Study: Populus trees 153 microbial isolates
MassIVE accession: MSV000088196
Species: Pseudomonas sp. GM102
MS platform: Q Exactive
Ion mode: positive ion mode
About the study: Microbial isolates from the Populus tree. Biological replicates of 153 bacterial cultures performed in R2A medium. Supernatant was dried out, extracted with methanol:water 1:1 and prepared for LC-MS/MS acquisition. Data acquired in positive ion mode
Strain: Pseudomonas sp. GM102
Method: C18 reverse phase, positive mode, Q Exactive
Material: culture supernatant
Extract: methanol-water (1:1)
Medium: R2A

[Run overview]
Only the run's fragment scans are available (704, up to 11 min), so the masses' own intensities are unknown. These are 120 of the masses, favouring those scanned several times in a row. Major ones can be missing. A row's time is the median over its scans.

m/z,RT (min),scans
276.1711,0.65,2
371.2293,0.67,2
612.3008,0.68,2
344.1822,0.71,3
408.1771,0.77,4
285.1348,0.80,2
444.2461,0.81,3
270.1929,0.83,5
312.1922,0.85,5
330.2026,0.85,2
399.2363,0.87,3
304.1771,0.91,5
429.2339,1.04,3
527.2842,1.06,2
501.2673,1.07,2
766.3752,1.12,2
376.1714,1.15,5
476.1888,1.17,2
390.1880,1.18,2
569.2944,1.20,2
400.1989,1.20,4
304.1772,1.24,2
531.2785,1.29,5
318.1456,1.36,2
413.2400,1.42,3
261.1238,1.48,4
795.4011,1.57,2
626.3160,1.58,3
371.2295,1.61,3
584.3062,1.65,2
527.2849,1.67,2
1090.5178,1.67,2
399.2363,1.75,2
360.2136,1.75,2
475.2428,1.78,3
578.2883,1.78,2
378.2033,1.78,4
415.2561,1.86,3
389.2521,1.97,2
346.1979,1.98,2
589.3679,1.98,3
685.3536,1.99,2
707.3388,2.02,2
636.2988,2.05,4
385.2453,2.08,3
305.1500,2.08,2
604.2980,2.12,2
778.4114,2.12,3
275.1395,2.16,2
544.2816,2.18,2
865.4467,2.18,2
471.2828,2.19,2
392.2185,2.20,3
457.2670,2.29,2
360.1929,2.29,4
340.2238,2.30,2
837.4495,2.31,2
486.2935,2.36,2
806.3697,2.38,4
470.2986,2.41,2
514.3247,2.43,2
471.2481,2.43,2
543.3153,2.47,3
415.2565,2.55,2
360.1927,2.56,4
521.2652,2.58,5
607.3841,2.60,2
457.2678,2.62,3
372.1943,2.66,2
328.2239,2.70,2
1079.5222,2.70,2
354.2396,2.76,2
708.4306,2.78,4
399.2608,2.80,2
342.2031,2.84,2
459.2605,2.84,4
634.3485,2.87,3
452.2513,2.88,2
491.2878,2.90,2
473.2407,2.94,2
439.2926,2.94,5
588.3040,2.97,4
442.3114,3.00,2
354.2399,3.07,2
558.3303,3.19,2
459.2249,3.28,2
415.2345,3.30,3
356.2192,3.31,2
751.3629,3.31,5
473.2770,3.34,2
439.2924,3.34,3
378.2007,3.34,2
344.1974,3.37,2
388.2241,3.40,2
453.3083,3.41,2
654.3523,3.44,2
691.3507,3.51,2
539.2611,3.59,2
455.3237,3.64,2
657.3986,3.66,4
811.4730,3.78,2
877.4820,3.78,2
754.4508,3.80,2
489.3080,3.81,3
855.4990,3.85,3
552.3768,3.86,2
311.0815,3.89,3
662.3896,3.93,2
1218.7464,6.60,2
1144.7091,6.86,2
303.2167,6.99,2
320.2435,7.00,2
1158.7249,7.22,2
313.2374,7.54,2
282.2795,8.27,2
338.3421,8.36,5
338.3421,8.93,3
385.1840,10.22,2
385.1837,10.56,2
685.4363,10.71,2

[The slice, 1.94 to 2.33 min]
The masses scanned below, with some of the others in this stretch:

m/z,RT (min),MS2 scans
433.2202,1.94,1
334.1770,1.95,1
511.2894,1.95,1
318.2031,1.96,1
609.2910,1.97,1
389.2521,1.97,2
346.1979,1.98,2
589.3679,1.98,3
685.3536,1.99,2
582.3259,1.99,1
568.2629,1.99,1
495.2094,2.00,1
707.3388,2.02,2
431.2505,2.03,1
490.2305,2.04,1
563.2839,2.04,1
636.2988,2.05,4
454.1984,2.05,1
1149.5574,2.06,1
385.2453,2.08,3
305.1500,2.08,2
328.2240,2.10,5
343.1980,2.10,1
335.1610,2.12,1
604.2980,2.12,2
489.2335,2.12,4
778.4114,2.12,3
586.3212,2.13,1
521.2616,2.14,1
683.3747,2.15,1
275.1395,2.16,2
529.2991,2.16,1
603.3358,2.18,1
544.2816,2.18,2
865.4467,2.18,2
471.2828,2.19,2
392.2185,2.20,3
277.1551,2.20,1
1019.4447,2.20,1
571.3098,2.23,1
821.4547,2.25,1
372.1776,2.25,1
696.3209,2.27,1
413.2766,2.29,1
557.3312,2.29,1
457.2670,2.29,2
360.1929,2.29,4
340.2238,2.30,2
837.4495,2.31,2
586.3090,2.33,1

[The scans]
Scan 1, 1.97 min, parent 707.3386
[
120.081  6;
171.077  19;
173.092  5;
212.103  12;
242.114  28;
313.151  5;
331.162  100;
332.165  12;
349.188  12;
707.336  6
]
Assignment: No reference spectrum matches. Formula: undetermined. Low-mass fragments fit 173.092 C7H13N2O3+, 171.077 C7H11N2O3+.

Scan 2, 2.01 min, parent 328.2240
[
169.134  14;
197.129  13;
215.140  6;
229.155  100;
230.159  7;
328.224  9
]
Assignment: [M+H]+ of C16H29N3O4; a weak lead is Diprotin B, CC(C)CC(NC(=O)C1CCCN1C(=O)C(N)C(C)C)C(=O)O or something close to it. Confidence 0.53. Class: Carboxylic acids and derivatives.
Fragment ions: 328.224 precursor; 229.155 C11H21N2O3+ loss of C5H9NO; 215.140 C10H19N2O3+ loss of C6H11NO; 197.129 C10H17N2O2+ loss of C6H13NO2; 169.134 C9H17N2O+ loss of C7H13NO3
Candidates for C16H29N3O4 [M+H]+, with the chance of each: Diprotin B, CC(C)CC(NC(=O)C1CCCN1C(=O)C(N)C(C)C)C(=O)O: 40%; CCC(C)C(NC(=O)C1CCCN1C(=O)C(N)C(C)C)C(=O)O: 31%; other: 29%

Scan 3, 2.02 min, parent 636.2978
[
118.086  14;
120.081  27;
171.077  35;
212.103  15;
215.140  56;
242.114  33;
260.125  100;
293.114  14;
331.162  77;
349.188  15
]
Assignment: C28H42N7O10+; most likely C28H41N7O10 as [M+H]+. No structure assigned. This scan alone may not settle the call. Confidence 0.84.
Fragment ions: 349.188 C17H25N4O4+; 331.162 C13H23N4O6+; 242.114 C10H16N3O4+; 215.140 C10H19N2O3+; 212.103 C9H14N3O3+; 171.077 C7H11N2O3+; 118.086 C5H12NO2+

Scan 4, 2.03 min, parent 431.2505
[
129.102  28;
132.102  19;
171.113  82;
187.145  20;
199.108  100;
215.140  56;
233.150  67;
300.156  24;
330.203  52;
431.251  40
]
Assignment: C19H35N4O7+; most likely C19H34N4O7 as [M+H]+. No structure assigned. Confidence 1.00.
Fragment ions: 431.251 precursor; 330.203 C15H28N3O5+ loss of C4H7NO2; 300.156 C13H22N3O5+ loss of C6H13NO2; 233.150 C10H21N2O4+ loss of C9H14N2O3; 215.140 C10H19N2O3+; 199.108 C9H15N2O3+; 187.145 C9H19N2O2+; 171.113 C8H15N2O2+; 132.102 C6H14NO2+

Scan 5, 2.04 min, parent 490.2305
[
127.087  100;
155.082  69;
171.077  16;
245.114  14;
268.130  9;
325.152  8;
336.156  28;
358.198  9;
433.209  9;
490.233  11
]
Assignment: C23H32N5O7+; most likely C23H31N5O7 as [M+H]+. No structure assigned. Confidence 0.96. Class: Polypeptides.
Fragment ions: 490.233 precursor; 433.209 C21H29N4O6+ loss of C2H3NO; 358.198 C16H28N3O6+ loss of C7H4N2O; 336.156 C16H22N3O5+ loss of C7H10N2O2; 325.152 C14H21N4O5+ loss of C9H11NO2; 268.130 C12H18N3O4+; 245.114 C10H17N2O5+; 171.077 C7H11N2O3+; 155.082 C7H11N2O2+; 127.087 C6H11N2O+
Candidates for C23H31N5O7 [M+H]+, with the chance of each: NCC(=O)N1CCCC1C(=O)N1CC(O)CC1C(=O)NCC(=O)NC(Cc1ccccc1)C(=O)O (in silico): 19%; other: 81%

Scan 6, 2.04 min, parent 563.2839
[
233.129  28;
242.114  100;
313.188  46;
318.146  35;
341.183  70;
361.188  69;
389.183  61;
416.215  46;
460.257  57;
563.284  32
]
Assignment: C26H39N6O8+; most likely C26H38N6O8 as [M+H]+. No structure assigned. Confidence 0.88. Class: Carboxylic acids and derivatives.
Fragment ions: 563.284 precursor; 460.257 C23H34N5O5+ loss of C3H5NO3; 416.215 C17H30N5O7+ loss of C9H9NO; 389.183 C19H25N4O5+ loss of C7H14N2O3; 361.188 C18H25N4O4+; 341.183 C15H25N4O5+; 318.146 C16H20N3O4+; 313.188 C14H25N4O4+; 242.114 C10H16N3O4+; 233.129 C13H17N2O2+
Candidates for C26H38N6O8 [M+H]+, with the chance of each: CC(NC(=O)CNC(=O)C1CC(O)CN1C(=O)C(N)Cc1ccccc1)C(=O)NC(C(=O)NCC(=O)O)C(C)C (in silico): 18%; other: 82%

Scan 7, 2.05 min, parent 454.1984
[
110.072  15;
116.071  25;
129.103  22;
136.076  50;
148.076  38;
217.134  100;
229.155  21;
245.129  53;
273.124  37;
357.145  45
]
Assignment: C24H28N3O6+; most likely C24H27N3O6 as [M+H]+. No structure assigned. Confidence 0.94.
Fragment ions: 357.145 C19H21N2O5+ loss of C5H7NO; 273.124 C15H17N2O3+ loss of C9H11NO3; 245.129 C14H17N2O2+; 229.155 C11H21N2O3+; 217.134 C13H17N2O+; 148.076 C9H10NO+; 136.076 C8H10NO+; 116.071 C5H10NO2+; 110.072 C5H8N3+

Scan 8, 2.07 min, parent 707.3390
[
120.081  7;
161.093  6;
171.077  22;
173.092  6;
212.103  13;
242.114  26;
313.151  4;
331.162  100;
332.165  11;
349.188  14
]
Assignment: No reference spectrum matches. Formula: undetermined. Low-mass fragments fit 173.092 C7H13N2O3+, 171.077 C7H11N2O3+, 161.093 C6H13N2O3+.

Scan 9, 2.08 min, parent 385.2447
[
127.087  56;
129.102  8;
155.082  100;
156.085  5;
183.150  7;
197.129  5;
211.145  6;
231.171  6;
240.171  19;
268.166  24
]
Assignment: C18H33N4O5+; most likely C18H32N4O5 as [M+H]+. No structure assigned. Confidence 1.00. Class: Polypeptides.
Fragment ions: 268.166 C13H22N3O3+ loss of C5H11NO2; 240.171 C12H22N3O2+ loss of C6H11NO3; 231.171 C11H23N2O3+ loss of C7H10N2O2; 211.145 C11H19N2O2+ loss of C7H14N2O3; 197.129 C10H17N2O2+ loss of C8H16N2O3; 183.150 C10H19N2O+; 155.082 C7H11N2O2+; 127.087 C6H11N2O+

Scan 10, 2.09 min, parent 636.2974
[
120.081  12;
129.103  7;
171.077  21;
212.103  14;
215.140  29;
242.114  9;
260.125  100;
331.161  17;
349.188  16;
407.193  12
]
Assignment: C28H42N7O10+; most likely C28H41N7O10 as [M+H]+. No structure assigned. Confidence 0.89.
Fragment ions: 407.193 C19H27N4O6+; 349.188 C17H25N4O4+; 242.114 C10H16N3O4+; 215.140 C10H19N2O3+; 212.103 C9H14N3O3+; 171.077 C7H11N2O3+

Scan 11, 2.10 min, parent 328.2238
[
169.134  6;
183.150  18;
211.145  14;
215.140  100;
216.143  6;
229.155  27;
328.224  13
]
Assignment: C16H30N3O4+; most likely C16H29N3O4 as [M+H]+. No structure assigned. Confidence 1.00.
Fragment ions: 328.224 precursor; 229.155 C11H21N2O3+ loss of C5H9NO; 215.140 C10H19N2O3+ loss of C6H11NO; 211.145 C11H19N2O2+ loss of C5H11NO2; 183.150 C10H19N2O+ loss of C6H11NO3; 169.134 C9H17N2O+ loss of C7H13NO3
Candidates for C16H29N3O4 [M+H]+, with the chance of each: Ile-Pro-Val, CCC(C)C(N)C(=O)N1CCCC1C(=O)NC(C(=O)O)C(C)C: 28%; Leu-Pro-Val, CC(C)CC(N)C(=O)N1CCCC1C(=O)NC(C(=O)O)C(C)C: 14%; Diprotin B, CC(C)CC(NC(=O)C1CCCN1C(=O)C(N)C(C)C)C(=O)O: 8%; CCC(C)C(NC(=O)C1CCCN1C(=O)C(N)C(C)C)C(=O)O: 6%; other: 44%

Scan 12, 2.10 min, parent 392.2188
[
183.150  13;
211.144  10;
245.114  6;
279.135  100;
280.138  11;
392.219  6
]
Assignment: [M+H]+ of C20H29N3O5; a weak lead is Ile-Pro-Tyr, CCC(C)C(N)C(=O)N1CCCC1C(=O)NC(Cc1ccc(O)cc1)C(=O)O or something close to it. Confidence 0.52. Class: Carboxylic acids and derivatives.
Fragment ions: 392.219 precursor; 279.135 C14H19N2O4+ loss of C6H11NO; 245.114 C10H17N2O5+ loss of C10H13N; 211.144 C11H19N2O2+ loss of C9H11NO3; 183.150 C10H19N2O+
Candidates for C20H29N3O5 [M+H]+, with the chance of each: Ile-Pro-Tyr, CCC(C)C(N)C(=O)N1CCCC1C(=O)NC(Cc1ccc(O)cc1)C(=O)O: 16%; Leu-Pro-Tyr, CC(C)CC(N)C(=O)N1CCCC1C(=O)NC(Cc1ccc(O)cc1)C(=O)O: 11%; other: 73%

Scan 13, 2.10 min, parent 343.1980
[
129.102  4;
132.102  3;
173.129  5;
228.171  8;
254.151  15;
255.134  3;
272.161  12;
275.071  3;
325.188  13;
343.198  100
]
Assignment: Ion formula probably C15H27N4O5+. Confidence 0.81.
Fragment ions: 343.198 precursor; 325.188 C15H25N4O4+ loss of H2O; 272.161 C12H22N3O4+ loss of C3H5NO; 255.134 C12H19N2O4+ loss of C3H8N2O; 254.151 C12H20N3O3+ loss of C3H7NO2; 228.171 C11H22N3O2+ loss of C4H5NO3; 173.129 C8H17N2O2+ loss of C7H10N2O3; 132.102 C6H14NO2+

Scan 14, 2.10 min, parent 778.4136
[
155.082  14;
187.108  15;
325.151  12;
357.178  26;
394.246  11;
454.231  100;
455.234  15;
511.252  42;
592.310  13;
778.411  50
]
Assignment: C35H56N9O11+; most likely C35H55N9O11 as [M+H]+. No structure assigned. Confidence 0.70.
Fragment ions: 778.411 precursor; 187.108 C8H15N2O3+; 155.082 C7H11N2O2+
Candidates for C35H55N9O11 [M+H]+, with the chance of each: CC(C)CC(NC(=O)C1CCCN1C(=O)CN)C(=O)NCC(=O)N1CCCC1C(=O)N1CC(O)CC1C(=O)NCC(=O)N1CCCC1C(=O)NC(C)C(=O)O (in silico): 11%; other: 89%

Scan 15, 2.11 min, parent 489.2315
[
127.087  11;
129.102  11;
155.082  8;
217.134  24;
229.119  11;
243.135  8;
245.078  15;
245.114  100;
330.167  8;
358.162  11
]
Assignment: Ion formula probably C22H34N4NaO7+. Another ion of the same compound would help confirm this. Confidence 0.54.
Fragment ions: 245.114 C10H17N2O5+; 243.135 C11H19N2O4+; 229.119 C10H17N2O4+; 217.134 C13H17N2O+; 155.082 C7H11N2O2+; 127.087 C6H11N2O+

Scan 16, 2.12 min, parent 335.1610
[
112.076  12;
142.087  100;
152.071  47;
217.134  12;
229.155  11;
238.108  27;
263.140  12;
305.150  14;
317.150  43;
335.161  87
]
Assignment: C17H23N2O5+; most likely C17H22N2O5 as [M+H]+. No structure assigned. Confidence 0.97.
Fragment ions: 335.161 precursor; 317.150 C17H21N2O4+ loss of H2O; 305.150 C16H21N2O4+ loss of CH2O; 263.140 C14H19N2O3+ loss of C3H4O2; 238.108 C12H16NO4+ loss of C5H7NO; 217.134 C13H17N2O+ loss of C4H6O4; 152.071 C8H10NO2+ loss of C9H13NO3; 142.087 C7H12NO2+ loss of C10H11NO3; 112.076 C6H10NO+

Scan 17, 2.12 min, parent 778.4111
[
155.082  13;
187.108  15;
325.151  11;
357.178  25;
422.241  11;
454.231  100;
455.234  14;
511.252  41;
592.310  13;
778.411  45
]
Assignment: C35H56N9O11+; most likely C35H55N9O11 as [M+H]+. No structure assigned. Confidence 0.70.
Fragment ions: 778.411 precursor; 187.108 C8H15N2O3+; 155.082 C7H11N2O2+
Candidates for C35H55N9O11 [M+H]+, with the chance of each: CC(C)CC(NC(=O)C1CCCN1C(=O)CN)C(=O)NCC(=O)N1CCCC1C(=O)N1CC(O)CC1C(=O)NCC(=O)N1CCCC1C(=O)NC(C)C(=O)O (in silico): 11%; other: 89%

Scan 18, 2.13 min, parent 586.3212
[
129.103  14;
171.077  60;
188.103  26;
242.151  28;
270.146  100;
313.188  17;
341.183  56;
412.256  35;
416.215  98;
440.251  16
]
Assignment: C25H44N7O9+; most likely C25H43N7O9 as [M+H]+. No structure assigned. Confidence 0.94.
Fragment ions: 440.251 C20H34N5O6+ loss of C5H10N2O3; 416.215 C17H30N5O7+ loss of C8H14N2O2; 412.256 C19H34N5O5+ loss of C6H10N2O4; 341.183 C15H25N4O5+; 313.188 C14H25N4O4+; 242.151 C11H20N3O3+; 188.103 C7H14N3O3+; 171.077 C7H11N2O3+

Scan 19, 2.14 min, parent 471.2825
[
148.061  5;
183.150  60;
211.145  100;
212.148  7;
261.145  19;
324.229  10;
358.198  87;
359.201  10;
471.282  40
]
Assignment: C22H39N4O7+; most likely C22H38N4O7 as [M+H]+. No structure assigned. Confidence 1.00. Class: Polypeptides.
Fragment ions: 471.282 precursor; 358.198 C16H28N3O6+ loss of C6H11NO; 324.229 C17H30N3O3+ loss of C5H9NO4; 261.145 C11H21N2O5+; 211.145 C11H19N2O2+; 183.150 C10H19N2O+; 148.061 C5H10NO4+

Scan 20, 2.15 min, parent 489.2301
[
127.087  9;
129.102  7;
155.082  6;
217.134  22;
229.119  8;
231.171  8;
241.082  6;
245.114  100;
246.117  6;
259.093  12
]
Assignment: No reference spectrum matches. Formula: undetermined. Low-mass fragments fit 155.082 C7H11N2O2+, 127.087 C6H11N2O+.

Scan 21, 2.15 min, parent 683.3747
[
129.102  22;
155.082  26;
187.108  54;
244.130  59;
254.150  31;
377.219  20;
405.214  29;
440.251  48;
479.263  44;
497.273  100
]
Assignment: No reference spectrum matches. Formula: undetermined. Low-mass fragments fit 155.082 C7H11N2O2+.

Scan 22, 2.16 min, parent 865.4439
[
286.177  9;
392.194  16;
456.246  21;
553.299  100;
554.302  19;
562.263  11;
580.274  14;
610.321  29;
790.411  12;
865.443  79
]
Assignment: Ion formula probably C38H61N10O13+. Confidence 0.64.
Fragment ions: 865.443 precursor; 790.411 C36H56N9O11+ loss of C2H5NO2

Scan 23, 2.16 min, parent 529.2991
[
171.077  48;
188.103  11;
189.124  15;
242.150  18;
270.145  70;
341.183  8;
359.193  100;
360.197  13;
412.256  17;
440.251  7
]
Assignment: C23H41N6O8+; most likely C23H40N6O8 as [M+H]+. No structure assigned. Confidence 0.97.
Fragment ions: 440.251 C20H34N5O6+ loss of C3H7NO2; 412.256 C19H34N5O5+ loss of C4H7NO3; 359.193 C15H27N4O6+ loss of C8H14N2O2; 341.183 C15H25N4O5+ loss of C8H16N2O3; 270.145 C12H20N3O4+; 242.150 C11H20N3O3+; 189.124 C8H17N2O3+; 188.103 C7H14N3O3+; 171.077 C7H11N2O3+

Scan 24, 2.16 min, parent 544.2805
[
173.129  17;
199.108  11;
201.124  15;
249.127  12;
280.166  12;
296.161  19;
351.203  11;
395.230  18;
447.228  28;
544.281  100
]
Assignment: C24H42N5O7S+; most likely C24H41N5O7S as [M+H]+. No structure assigned. Confidence 1.00. Class: Polypeptides.
Fragment ions: 544.281 precursor; 447.228 C19H35N4O6S+ loss of C5H7NO; 395.230 C19H31N4O5+ loss of C5H11NO2S; 351.203 C17H27N4O4+ loss of C7H15NO3S; 296.161 C14H22N3O4+; 280.166 C14H22N3O3+; 201.124 C9H17N2O3+; 199.108 C9H15N2O3+; 173.129 C8H17N2O2+
Candidates for C24H41N5O7S [M+H]+, with the chance of each: CSCCC(NC(=O)C(NC(=O)C(NC(=O)C1CCCN1C(=O)C1CCCN1)C(C)O)C(C)C)C(=O)O (in silico): 17%; other: 83%

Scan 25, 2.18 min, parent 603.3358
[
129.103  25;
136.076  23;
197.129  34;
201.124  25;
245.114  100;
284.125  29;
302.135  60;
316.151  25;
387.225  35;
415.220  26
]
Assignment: C26H47N6O10+; most likely C26H46N6O10 as [M+H]+. No structure assigned. Confidence 0.88. Class: Carboxylic acids and derivatives. This scan alone may not settle the call.
Fragment ions: 415.220 C18H31N4O7+ loss of C8H16N2O3; 387.225 C17H31N4O6+; 316.151 C13H22N3O6+; 302.135 C12H20N3O6+; 284.125 C12H18N3O5+; 201.124 C9H17N2O3+; 197.129 C10H17N2O2+; 136.076 C8H10NO+

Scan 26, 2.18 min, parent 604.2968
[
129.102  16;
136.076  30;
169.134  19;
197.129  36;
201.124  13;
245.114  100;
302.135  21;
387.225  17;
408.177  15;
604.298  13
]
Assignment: C29H42N5O9+; most likely C29H41N5O9 as [M+H]+. No structure assigned. Confidence 0.88.
Fragment ions: 604.298 precursor; 408.177 C19H26N3O7+ loss of C10H16N2O2; 387.225 C17H31N4O6+; 302.135 C12H20N3O6+; 245.114 C10H17N2O5+; 201.124 C9H17N2O3+; 197.129 C10H17N2O2+; 169.134 C9H17N2O+; 136.076 C8H10NO+

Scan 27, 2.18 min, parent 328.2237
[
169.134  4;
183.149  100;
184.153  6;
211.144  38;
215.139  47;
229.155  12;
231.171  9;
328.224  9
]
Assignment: C16H30N3O4+; most likely C16H29N3O4 as [M+H]+. No structure assigned. Confidence 0.96.
Fragment ions: 328.224 precursor; 231.171 C11H23N2O3+ loss of C5H7NO; 229.155 C11H21N2O3+ loss of C5H9NO; 215.139 C10H19N2O3+ loss of C6H11NO; 211.144 C11H19N2O2+ loss of C5H11NO2; 183.149 C10H19N2O+ loss of C6H11NO3; 169.134 C9H17N2O+ loss of C7H13NO3
Candidates for C16H29N3O4 [M+H]+, with the chance of each: Ile-Pro-Val, CCC(C)C(N)C(=O)N1CCCC1C(=O)NC(C(=O)O)C(C)C: 28%; Leu-Pro-Val, CC(C)CC(N)C(=O)N1CCCC1C(=O)NC(C(=O)O)C(C)C: 14%; Diprotin B, CC(C)CC(NC(=O)C1CCCN1C(=O)C(N)C(C)C)C(=O)O: 8%; CCC(C)C(NC(=O)C1CCCN1C(=O)C(N)C(C)C)C(=O)O: 6%; other: 44%

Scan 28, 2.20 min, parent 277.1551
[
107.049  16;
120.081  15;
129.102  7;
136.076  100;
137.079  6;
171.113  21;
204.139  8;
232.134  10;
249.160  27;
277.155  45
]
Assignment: Ion formula C15H21N2O3+; adduct and structure open. Confidence 1.00. Class: Carboxylic acids and derivatives.
Fragment ions: 277.155 precursor; 249.160 C14H21N2O2+ loss of CO; 232.134 C14H18NO2+ loss of CH3NO; 204.139 C13H18NO+ loss of C2H3NO2; 171.113 C8H15N2O2+ loss of C7H6O; 136.076 C8H10NO+ loss of C7H11NO2; 107.049 C7H7O+ loss of C8H14N2O2

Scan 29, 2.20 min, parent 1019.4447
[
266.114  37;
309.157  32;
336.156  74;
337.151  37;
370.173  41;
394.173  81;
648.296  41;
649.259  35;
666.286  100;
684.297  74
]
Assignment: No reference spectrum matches. Formula: undetermined.

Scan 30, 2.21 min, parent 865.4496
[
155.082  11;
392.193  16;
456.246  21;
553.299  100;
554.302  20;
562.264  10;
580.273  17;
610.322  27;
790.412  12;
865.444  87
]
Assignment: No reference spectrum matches. Formula: undetermined. Low-mass fragments fit 155.082 C7H11N2O2+.

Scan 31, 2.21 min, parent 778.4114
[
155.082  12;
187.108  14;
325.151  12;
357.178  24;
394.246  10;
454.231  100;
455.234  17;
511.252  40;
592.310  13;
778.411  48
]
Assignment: C35H56N9O11+; most likely C35H55N9O11 as [M+H]+. No structure assigned. Confidence 0.70.
Fragment ions: 778.411 precursor; 187.108 C8H15N2O3+; 155.082 C7H11N2O2+
Candidates for C35H55N9O11 [M+H]+, with the chance of each: CC(C)CC(NC(=O)C1CCCN1C(=O)CN)C(=O)NCC(=O)N1CCCC1C(=O)N1CC(O)CC1C(=O)NCC(=O)N1CCCC1C(=O)NC(C)C(=O)O (in silico): 11%; other: 89%

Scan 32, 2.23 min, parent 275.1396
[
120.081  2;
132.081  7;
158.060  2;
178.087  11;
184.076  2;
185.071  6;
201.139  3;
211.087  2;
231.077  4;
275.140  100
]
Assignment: C15H19N2O3+; most likely C15H18N2O3 as [M+H]+. No structure assigned. Confidence 0.83.
Fragment ions: 275.140 precursor; 231.077 C12H11N2O3+ loss of C3H8; 211.087 C13H11N2O+; 201.139 C13H17N2+ loss of C2H2O3; 185.071 C11H9N2O+ loss of C4H10O2; 184.076 C12H10NO+ loss of C3H9NO2; 178.087 C10H12NO2+ loss of C5H7NO; 158.060 C10H8NO+ loss of C5H11NO2; 132.081 C9H10N+ loss of C6H9NO3

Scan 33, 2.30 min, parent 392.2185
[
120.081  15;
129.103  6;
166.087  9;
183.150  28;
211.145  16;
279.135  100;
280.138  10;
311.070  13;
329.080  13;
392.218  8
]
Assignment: [M+H]+ of C20H29N3O5; a weak lead is Ile-Pro-Tyr, CCC(C)C(N)C(=O)N1CCCC1C(=O)NC(Cc1ccc(O)cc1)C(=O)O or something close to it. Confidence 0.51.
Fragment ions: 392.218 precursor; 279.135 C14H19N2O4+ loss of C6H11NO; 211.145 C11H19N2O2+ loss of C9H11NO3; 183.150 C10H19N2O+; 166.087 C9H12NO2+

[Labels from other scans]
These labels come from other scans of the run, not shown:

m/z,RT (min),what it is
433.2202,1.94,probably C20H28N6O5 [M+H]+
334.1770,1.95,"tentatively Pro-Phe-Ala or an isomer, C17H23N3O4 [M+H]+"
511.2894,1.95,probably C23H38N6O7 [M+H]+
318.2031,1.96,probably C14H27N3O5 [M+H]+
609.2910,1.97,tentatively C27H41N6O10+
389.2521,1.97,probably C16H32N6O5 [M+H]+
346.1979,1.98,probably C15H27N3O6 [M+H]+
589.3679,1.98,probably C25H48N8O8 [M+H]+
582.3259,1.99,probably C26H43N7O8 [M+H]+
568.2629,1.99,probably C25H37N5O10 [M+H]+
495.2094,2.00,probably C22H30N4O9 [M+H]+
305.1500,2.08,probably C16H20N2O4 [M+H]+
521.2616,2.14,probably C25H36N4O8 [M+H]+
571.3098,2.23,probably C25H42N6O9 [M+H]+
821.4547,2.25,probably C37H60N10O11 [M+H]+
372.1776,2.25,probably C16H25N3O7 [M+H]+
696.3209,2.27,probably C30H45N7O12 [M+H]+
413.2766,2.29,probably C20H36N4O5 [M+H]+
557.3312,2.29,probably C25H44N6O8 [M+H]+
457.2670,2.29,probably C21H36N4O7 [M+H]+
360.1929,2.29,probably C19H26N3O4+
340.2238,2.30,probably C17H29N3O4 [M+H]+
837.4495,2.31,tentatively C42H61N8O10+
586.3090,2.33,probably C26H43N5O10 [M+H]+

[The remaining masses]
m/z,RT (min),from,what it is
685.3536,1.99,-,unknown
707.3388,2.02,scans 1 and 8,unknown
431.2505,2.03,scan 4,probably C19H34N4O7 [M+H]+
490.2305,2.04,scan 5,probably C23H31N5O7 [M+H]+
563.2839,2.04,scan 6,probably C26H38N6O8 [M+H]+
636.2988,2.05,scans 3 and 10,probably C28H41N7O10 [M+H]+
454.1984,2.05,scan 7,probably C24H27N3O6 [M+H]+
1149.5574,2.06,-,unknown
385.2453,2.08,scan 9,probably C18H32N4O5 [M+H]+
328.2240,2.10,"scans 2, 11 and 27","tentatively Diprotin B or an isomer, C16H29N3O4 [M+H]+"
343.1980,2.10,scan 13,tentatively C15H27N4O5+
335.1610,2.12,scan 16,probably C17H22N2O5 [M+H]+
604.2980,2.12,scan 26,probably C29H41N5O9 [M+H]+
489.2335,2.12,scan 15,tentatively C22H34N4NaO7+
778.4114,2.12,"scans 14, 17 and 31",probably C35H55N9O11 [M+H]+
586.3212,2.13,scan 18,probably C25H43N7O9 [M+H]+
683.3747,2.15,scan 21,unknown
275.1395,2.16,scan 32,probably C15H18N2O3 [M+H]+
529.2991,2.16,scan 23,probably C23H40N6O8 [M+H]+
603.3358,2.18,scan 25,probably C26H46N6O10 [M+H]+
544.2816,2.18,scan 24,probably C24H41N5O7S [M+H]+
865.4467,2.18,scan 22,tentatively C38H61N10O13+
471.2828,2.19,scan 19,probably C22H38N4O7 [M+H]+
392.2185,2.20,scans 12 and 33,"tentatively Ile-Pro-Tyr or an isomer, C20H29N3O5 [M+H]+"
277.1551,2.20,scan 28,C15H21N2O3+
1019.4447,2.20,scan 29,unknown